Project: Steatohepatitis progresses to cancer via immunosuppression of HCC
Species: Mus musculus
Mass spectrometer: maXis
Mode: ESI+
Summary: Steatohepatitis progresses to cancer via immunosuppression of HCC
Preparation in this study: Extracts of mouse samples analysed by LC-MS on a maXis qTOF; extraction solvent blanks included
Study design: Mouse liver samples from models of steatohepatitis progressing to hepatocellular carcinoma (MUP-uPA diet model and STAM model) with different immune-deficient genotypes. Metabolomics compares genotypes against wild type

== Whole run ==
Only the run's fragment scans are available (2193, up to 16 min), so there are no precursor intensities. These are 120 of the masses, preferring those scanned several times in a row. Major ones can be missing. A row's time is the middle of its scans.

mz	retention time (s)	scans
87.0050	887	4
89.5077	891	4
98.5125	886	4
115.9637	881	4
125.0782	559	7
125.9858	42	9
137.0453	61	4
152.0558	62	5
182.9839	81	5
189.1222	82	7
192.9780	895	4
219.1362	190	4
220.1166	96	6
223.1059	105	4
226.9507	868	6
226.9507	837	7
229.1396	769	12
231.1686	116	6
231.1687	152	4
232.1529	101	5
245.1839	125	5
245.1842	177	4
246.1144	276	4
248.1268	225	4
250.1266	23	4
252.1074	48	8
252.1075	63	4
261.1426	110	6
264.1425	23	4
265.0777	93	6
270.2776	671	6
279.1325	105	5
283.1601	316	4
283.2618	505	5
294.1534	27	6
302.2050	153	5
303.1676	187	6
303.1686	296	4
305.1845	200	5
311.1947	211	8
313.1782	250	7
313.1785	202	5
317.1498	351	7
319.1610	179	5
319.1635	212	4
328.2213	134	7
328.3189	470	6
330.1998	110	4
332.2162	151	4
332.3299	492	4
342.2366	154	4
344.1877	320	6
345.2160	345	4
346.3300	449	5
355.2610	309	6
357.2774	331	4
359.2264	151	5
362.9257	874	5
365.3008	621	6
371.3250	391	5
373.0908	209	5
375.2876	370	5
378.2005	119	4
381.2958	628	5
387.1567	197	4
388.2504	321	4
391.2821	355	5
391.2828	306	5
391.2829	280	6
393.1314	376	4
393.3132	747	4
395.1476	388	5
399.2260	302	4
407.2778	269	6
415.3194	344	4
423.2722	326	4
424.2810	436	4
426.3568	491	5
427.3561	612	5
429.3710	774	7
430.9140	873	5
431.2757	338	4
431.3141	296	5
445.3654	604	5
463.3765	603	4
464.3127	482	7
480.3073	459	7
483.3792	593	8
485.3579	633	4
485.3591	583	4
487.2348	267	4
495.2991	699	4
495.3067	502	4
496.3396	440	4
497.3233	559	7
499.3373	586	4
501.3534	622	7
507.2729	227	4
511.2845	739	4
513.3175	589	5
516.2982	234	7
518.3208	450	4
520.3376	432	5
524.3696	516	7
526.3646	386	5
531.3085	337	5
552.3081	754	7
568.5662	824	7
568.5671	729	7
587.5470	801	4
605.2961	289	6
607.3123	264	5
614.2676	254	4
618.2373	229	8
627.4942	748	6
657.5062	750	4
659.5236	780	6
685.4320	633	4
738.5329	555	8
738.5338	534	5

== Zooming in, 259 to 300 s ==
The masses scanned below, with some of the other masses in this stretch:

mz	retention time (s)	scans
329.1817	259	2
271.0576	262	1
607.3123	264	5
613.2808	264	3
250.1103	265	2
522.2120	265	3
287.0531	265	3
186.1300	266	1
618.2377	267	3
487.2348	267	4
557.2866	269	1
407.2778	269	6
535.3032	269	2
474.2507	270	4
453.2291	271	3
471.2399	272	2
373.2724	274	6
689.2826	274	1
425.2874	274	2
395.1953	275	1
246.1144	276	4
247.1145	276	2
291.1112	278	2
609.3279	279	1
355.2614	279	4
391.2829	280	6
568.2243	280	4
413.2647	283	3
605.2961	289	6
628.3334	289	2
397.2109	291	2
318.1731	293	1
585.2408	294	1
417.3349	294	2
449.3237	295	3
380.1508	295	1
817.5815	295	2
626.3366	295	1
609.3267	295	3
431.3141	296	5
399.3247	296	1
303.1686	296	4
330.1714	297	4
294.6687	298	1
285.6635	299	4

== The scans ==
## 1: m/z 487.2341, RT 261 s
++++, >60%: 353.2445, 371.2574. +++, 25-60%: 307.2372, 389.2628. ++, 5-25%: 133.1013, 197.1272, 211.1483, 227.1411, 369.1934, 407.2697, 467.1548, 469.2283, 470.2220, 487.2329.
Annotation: Ion formula probably C24H39O8S+. Much of the strong signal is not assigned to this ion.

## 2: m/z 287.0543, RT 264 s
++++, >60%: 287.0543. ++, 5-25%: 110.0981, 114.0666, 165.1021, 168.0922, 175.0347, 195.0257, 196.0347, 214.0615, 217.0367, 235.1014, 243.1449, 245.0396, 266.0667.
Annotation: Composition C15H11O6+; not identified further. A better scan would help confirm this.

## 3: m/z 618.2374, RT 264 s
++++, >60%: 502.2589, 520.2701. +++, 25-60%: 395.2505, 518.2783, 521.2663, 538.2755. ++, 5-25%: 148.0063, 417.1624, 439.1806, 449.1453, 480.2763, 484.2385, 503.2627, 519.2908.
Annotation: C26H45NNaO10S2+; most likely C26H45NO10S2 as [M+Na]+. No structure assigned. (p = 0.76). Class: Steroids and steroid derivatives.
Candidates for C26H45NO10S2 [M+Na]+, with the chance of each: 20% 3-Sulfocholyltaurine, CC(CCC(=O)NCCS(=O)(=O)O)C1CCC2C3C(O)CC4CC(OS(=O)(=O)O)CCC4(C)C3CC(O)C12C; 6% CC(CCC(=O)NCCS(=O)(=O)O)C1CCC2C3C(OS(=O)(=O)O)CC4CC(O)CCC4(C)C3CC(O)C12C; 74% none of these

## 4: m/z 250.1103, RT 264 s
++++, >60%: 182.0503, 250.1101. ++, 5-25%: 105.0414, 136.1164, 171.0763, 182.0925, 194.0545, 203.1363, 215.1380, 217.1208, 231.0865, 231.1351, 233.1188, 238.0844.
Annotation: Ion formula probably C11H16N5S+. A better scan would help confirm this.

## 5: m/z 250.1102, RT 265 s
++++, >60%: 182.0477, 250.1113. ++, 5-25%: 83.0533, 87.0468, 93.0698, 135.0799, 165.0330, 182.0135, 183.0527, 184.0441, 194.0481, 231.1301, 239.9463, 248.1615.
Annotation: Mass differences fit C5H8 to 182.0477. Tentatively N-(3-methylbut-2-enyl)-2-methylsulfanyl-7H-purin-6-amine, CSc1nc(NCC=C(C)C)c2[nH]cnc2n1 (C11H15N5S, [M+H]+). A better scan would help confirm this. (p = 0.54).
Candidates for C11H15N5S [M+H]+, with the chance of each: 54% N-(3-methylbut-2-enyl)-2-methylsulfanyl-7H-purin-6-amine, CSc1nc(NCC=C(C)C)c2[nH]cnc2n1; 46% none of these

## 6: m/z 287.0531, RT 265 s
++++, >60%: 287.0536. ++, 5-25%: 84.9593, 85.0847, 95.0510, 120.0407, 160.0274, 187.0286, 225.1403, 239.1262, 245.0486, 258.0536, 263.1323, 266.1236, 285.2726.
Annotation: Composition C15H11O6+; not identified further. A better scan would help confirm this.

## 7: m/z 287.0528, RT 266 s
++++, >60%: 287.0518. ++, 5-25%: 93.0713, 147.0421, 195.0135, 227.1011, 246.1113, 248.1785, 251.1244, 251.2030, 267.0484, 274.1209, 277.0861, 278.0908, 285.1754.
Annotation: Composition C15H11O6+; not identified further. A better scan would help confirm this.

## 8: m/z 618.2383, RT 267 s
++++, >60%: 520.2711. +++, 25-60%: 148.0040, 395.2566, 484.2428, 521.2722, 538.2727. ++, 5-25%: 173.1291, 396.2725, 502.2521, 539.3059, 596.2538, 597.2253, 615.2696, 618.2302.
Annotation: Ion formula probably C26H45NNaO10S2+. A better scan would help confirm this. (p = 0.77)

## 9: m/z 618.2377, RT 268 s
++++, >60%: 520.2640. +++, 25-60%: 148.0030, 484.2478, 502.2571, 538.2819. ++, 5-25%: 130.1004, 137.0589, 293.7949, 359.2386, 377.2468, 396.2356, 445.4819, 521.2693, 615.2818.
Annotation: Mass differences fit SO3 to 538.2819. Ion formula probably C26H45NNaO10S2+. (p = 0.59) Class: Steroids and steroid derivatives.

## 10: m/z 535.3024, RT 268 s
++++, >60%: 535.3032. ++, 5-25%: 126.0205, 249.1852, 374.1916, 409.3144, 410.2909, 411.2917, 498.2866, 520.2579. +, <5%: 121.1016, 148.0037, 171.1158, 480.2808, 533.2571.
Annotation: C25H47N2O8S+; most likely C25H46N2O8S as [M+H]+. No structure assigned. A better scan would help confirm this. (p = 0.74).
Candidates for C25H46N2O8S [M+H]+, with the chance of each: 15% C[N+](C)(C)CC(CC(=O)[O-])OC(=O)CCCCCCCC=CCCCCCC(=O)NCCS(=O)(=O)O (in silico); 85% none of these

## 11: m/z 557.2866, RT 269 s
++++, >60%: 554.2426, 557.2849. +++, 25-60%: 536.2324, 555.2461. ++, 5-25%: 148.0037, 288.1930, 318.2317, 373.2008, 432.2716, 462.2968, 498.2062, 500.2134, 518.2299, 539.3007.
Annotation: Elutes with scan 10, and together they fit one molecule, C25H46N2O8S, as [M+H]+ there and [M+Na]+ here. Going by this scan only: Ion formula probably C30H46KO7+. This ion alone may not settle the call. Much of the strong signal is not assigned to this ion.

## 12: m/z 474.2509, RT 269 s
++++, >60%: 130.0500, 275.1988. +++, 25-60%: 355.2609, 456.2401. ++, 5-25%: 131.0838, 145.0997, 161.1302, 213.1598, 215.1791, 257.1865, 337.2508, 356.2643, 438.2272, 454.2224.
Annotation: Mass differences fit H2O to 456.2401, 2 H2O to 438.2272. C23H40NO7S+; most likely C23H39NO7S as [M+H]+. No structure assigned. (p = 0.71) Class: Carboxylic acids and derivatives.

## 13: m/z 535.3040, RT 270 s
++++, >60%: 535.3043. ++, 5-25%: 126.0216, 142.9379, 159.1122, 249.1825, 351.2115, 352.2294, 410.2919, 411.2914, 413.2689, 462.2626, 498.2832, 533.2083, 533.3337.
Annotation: C25H47N2O8S+; most likely C25H46N2O8S as [M+H]+. No structure assigned. A better scan would help confirm this. (p = 0.74).
Candidates for C25H46N2O8S [M+H]+, with the chance of each: 15% C[N+](C)(C)CC(CC(=O)[O-])OC(=O)CCCCCCCC=CCCCCCC(=O)NCCS(=O)(=O)O (in silico); 85% none of these

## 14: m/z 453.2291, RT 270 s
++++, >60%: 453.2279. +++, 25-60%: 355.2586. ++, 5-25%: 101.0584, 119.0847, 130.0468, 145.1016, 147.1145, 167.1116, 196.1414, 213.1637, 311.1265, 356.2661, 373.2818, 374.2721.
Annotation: Fragments with one fitting formula: 145.1016 C11H13+, 119.0847 C9H11+. No formula scored well. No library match.

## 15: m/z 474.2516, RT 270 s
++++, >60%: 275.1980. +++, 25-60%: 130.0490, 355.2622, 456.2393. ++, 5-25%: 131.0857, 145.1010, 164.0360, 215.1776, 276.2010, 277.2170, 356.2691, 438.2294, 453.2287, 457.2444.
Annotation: Mass differences fit H2O to 456.2393, 2 H2O to 438.2294. C23H40NO7S+; most likely C23H39NO7S as [M+H]+. No structure assigned. (p = 0.71) Class: Carboxylic acids and derivatives.

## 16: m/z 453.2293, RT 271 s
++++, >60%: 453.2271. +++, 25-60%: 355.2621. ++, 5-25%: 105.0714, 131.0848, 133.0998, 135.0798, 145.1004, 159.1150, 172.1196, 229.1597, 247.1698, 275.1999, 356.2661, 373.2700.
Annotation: Mass differences fit SO3 to 373.2700. Fragments with one fitting formula: 145.1004 C11H13+, 131.0848 C10H11+. No formula scored well. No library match.

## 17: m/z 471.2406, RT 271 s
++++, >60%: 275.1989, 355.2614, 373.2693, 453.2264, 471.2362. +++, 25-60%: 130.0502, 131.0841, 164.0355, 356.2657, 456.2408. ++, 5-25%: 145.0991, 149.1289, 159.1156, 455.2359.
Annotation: Composition C24H39O7S+; not identified further. A better scan would help confirm this. (p = 0.95)

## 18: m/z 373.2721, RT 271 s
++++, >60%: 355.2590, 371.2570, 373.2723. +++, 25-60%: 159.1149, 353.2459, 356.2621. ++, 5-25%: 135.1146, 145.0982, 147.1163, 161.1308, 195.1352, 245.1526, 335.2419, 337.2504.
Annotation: Mass differences fit H2O to 355.2590, 2 H2O to 337.2504. Ion formula probably C24H37O3+.

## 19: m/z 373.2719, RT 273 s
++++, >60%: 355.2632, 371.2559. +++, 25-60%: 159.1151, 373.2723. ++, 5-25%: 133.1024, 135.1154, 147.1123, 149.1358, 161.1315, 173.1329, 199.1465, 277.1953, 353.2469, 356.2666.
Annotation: Assigned product ions: 355.2632 C24H35O2+, 159.1151 C12H15+. Composition C24H37O3+; not identified further.

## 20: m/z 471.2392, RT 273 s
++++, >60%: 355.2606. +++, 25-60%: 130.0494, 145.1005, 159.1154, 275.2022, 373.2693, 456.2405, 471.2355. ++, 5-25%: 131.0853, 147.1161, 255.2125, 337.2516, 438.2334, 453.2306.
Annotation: Mass differences fit H2O to 453.2306. Ion formula probably C24H39O7S+.

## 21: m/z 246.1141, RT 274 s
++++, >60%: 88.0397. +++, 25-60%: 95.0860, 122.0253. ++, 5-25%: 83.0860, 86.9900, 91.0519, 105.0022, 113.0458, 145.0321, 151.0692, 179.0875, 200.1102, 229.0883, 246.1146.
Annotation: Mass differences fit NH3 to 229.0883. Fragments with one fitting formula: 95.0860 C7H11+, 88.0397 C3H6NO2+, 83.0860 C6H11+. Tentative formulas, best first: C11H20NO3S+, score 0.84. If right, neutral C11H19NO3S, [M+H]+. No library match.

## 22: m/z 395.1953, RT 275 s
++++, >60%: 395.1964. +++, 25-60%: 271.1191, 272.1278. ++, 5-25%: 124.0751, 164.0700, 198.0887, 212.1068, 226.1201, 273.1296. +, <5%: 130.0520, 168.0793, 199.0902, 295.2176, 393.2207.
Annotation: Assigned ions: 272.1278 C16H18NO3+, 226.1201 C15H16NO+. Ion formula probably C23H27N2O4+. (p = 0.59)

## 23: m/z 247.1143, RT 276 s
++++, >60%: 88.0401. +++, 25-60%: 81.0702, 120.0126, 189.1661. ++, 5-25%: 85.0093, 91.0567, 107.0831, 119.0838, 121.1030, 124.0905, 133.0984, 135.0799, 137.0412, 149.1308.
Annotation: Fragments with one fitting formula: 81.0702 C6H9+. No formula scored well. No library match.

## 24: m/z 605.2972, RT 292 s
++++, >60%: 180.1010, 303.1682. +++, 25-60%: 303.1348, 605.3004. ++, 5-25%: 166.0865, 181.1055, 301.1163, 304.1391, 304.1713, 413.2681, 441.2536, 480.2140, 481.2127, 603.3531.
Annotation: C33H41N4O7+; most likely C33H40N4O7 as [M+H]+. No structure assigned. A better scan would help confirm this. (p = 0.83)

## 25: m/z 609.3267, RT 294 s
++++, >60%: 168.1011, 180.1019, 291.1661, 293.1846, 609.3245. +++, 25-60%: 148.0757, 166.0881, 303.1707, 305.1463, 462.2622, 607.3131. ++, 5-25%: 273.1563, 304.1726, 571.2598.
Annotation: C33H45N4O7+; most likely C33H44N4O7 as [M+H]+. No structure assigned. (p = 0.79). Class: Tetrapyrroles and derivatives. A better scan would help confirm this.
Candidates for C33H44N4O7 [M+H]+, with the chance of each: 22% CCC1=C(C)C(Cc2[nH]c(Cc3[nH]c(CC4NC(=O)C(C)=C4CCO)c(C)c3CCC(=O)O)c(CCC(=O)O)c2C)NC1=O; 3% CC=C1C(=O)NC(Cc2[nH]c(Cc3[nH]c(=CC4NC(=O)C(C)C4CC)c(=CO)c3CCC(=O)O)c(CCC(=O)O)c2C)C1C; 3% CCC1C(=O)NC(Cc2[nH]c(Cc3[nH]c(C=C4NC(=O)C(C)C4CC)c(C)c3CCC(=O)O)c(CCC(=O)O)c2C)C1=CO; 72% none of these

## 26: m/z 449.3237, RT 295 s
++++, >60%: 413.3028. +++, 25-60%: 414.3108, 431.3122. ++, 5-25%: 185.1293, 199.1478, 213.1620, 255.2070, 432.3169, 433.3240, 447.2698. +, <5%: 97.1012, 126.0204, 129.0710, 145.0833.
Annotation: Mass differences fit H2O to 431.3122, 2 H2O to 413.3028. Assigned product ions: 431.3122 C27H43O4+, 413.3028 C27H41O3+, 213.1620 C16H21+, 199.1478 C15H19+, 97.1012 C7H13+. Tentatively CC(CCCC(CO)C(=O)O)C1CCC2C3C(O)CC4CC(O)CCC4(C)C3CC(O)C12C or a related isomer (C27H46O6, [M+H-H2O]+). (p = 0.55) Class: Steroids and steroid derivatives.

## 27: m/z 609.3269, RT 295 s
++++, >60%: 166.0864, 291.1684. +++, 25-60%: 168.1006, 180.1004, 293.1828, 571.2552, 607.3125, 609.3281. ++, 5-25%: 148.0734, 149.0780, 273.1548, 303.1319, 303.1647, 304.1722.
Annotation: C33H45N4O7+; most likely C33H44N4O7 as [M+H]+. No structure assigned. A better scan would help confirm this. (p = 0.78).
Candidates for C33H44N4O7 [M+H]+, with the chance of each: 22% CCC1=C(C)C(Cc2[nH]c(Cc3[nH]c(CC4NC(=O)C(C)=C4CCO)c(C)c3CCC(=O)O)c(CCC(=O)O)c2C)NC1=O; 3% CC=C1C(=O)NC(Cc2[nH]c(Cc3[nH]c(=CC4NC(=O)C(C)C4CC)c(=CO)c3CCC(=O)O)c(CCC(=O)O)c2C)C1C; 3% CCC1C(=O)NC(Cc2[nH]c(Cc3[nH]c(C=C4NC(=O)C(C)C4CC)c(C)c3CCC(=O)O)c(CCC(=O)O)c2C)C1=CO; 72% none of these

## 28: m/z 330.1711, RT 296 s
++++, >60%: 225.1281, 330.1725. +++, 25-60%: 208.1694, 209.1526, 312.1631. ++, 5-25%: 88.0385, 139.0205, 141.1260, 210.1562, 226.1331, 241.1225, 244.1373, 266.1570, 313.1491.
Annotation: Mass differences fit CH2O2 + H2O to 266.1570. Assigned ions: 312.1631 C16H26NO3S+, 209.1526 C13H21O2+, 208.1694 C13H22NO+, 141.1260 C9H17O+. C16H28NO4S+; most likely C16H27NO4S as [M+H]+. No structure assigned. (p = 0.89) Class: Carboxylic acids and derivatives.

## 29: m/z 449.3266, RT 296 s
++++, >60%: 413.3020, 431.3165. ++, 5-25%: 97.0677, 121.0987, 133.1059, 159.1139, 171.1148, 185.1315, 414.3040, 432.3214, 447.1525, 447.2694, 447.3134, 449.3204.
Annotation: Mass differences fit H2O to 431.3165. Ion formula probably C27H45O5+. (p = 0.61).
Candidates for C27H44O5 [M+H]+, with the chance of each: 19% CC(CCCC(C)(O)C(=O)O)C1CCC2C3C(O)C=C4CC(O)CCC4(C)C3CCC12C; 81% none of these

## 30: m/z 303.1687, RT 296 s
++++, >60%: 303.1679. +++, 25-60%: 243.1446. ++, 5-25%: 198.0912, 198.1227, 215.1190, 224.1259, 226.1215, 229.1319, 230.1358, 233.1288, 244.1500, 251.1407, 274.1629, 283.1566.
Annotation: Ion formula probably C17H23N2O3+. A better scan would help confirm this.

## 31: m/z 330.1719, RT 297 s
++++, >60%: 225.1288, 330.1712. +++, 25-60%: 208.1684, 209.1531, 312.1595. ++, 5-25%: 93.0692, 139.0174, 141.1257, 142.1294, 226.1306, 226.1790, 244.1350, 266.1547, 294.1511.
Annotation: Mass differences fit H2O to 312.1595, CH2O2 + H2O to 266.1547. C16H28NO4S+; most likely C16H27NO4S as [M+H]+. No structure assigned. (p = 0.88) Class: Carboxylic acids and derivatives.

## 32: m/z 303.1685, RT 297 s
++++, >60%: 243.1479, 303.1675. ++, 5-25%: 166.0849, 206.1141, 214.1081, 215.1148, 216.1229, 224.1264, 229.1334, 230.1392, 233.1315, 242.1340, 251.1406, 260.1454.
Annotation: Mass differences fit C2H4O2 to 243.1479. C17H23N2O3+; most likely C17H22N2O3 as [M+H]+. No structure assigned. (p = 0.80)

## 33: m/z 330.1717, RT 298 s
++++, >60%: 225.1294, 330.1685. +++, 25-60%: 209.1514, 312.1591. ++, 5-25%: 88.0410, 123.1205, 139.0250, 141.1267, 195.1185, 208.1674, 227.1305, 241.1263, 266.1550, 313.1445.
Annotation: Mass differences fit NH3 to 313.1445, H2O to 312.1591, CH2O2 + H2O to 266.1550. Tentative formulas, best first: C16H28NO4S+, score 0.72. If right, neutral C16H27NO4S, [M+H]+. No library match.

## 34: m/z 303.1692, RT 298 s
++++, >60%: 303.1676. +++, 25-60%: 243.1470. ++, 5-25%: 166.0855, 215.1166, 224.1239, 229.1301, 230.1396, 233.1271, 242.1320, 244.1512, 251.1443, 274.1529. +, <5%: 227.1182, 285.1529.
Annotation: Mass differences fit C2H4O2 to 243.1470. C17H23N2O3+; most likely C17H22N2O3 as [M+H]+. No structure assigned. (p = 0.83)

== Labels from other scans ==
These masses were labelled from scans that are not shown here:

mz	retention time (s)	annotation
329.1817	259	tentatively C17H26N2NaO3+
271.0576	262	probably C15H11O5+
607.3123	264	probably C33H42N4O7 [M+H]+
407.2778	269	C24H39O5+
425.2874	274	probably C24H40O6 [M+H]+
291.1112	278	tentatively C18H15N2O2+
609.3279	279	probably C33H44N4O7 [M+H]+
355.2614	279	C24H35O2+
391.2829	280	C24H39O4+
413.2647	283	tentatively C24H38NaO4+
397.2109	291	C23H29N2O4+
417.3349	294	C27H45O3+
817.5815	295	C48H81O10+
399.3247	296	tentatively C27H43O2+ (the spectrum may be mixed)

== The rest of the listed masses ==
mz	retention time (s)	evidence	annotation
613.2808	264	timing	probably [M+NH4]+ of the molecule that gives 618.2377 (C26H45NO10S2)
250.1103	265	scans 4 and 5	tentatively N-(3-methylbut-2-enyl)-2-methylsulfanyl-7H-purin-6-amine, C11H15N5S [M+H]+
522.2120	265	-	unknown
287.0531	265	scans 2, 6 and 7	probably C15H11O6+
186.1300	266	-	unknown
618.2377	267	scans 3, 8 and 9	probably C26H45NO10S2 [M+Na]+
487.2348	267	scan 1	tentatively C24H39O8S+ (the spectrum may be mixed)
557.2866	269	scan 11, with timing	tentatively C30H46KO7+ (the spectrum may be mixed), though it may just be [M+Na]+ of the molecule that gives 535.3032 (C25H46N2O8S)
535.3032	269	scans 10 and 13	probably C25H46N2O8S [M+H]+
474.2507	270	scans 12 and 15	probably C23H39NO7S [M+H]+
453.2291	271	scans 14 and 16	unknown
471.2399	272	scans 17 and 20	probably C24H39O7S+
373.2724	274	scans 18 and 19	tentatively C24H37O3+
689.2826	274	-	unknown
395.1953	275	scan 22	tentatively C23H27N2O4+
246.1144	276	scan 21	unknown
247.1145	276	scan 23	unknown
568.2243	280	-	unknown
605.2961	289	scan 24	probably C33H40N4O7 [M+H]+
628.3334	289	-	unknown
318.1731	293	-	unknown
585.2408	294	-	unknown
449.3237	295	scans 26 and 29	tentatively CC(CCCC(CO)C(=O)O)C1CCC2C3C(O)CC4CC(O)CCC4(C)C3CC(O)C12C or an isomer, C27H46O6 [M+H-H2O]+
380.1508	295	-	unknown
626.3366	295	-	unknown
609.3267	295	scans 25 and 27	probably C33H44N4O7 [M+H]+
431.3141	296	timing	probably [M+H-2H2O]+ of the molecule that gives 449.3237 (C27H46O6)
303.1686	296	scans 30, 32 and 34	probably C17H22N2O3 [M+H]+
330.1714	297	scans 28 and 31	probably C16H27NO4S [M+H]+
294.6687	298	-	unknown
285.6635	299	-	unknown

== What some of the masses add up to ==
- At 267 s, 2 masses probably come from one molecule, C26H45NO10S2: 618.2377 [M+Na]+ and 613.2808 [M+NH4]+.
- At 295 s, 2 masses probably come from one molecule, tentatively CC(CCCC(CO)C(=O)O)C1CCC2C3C(O)CC4CC(O)CCC4(C)C3CC(O)C12C or an isomer (C27H46O6): 449.3237 [M+H-H2O]+ and 431.3141 [M+H-2H2O]+.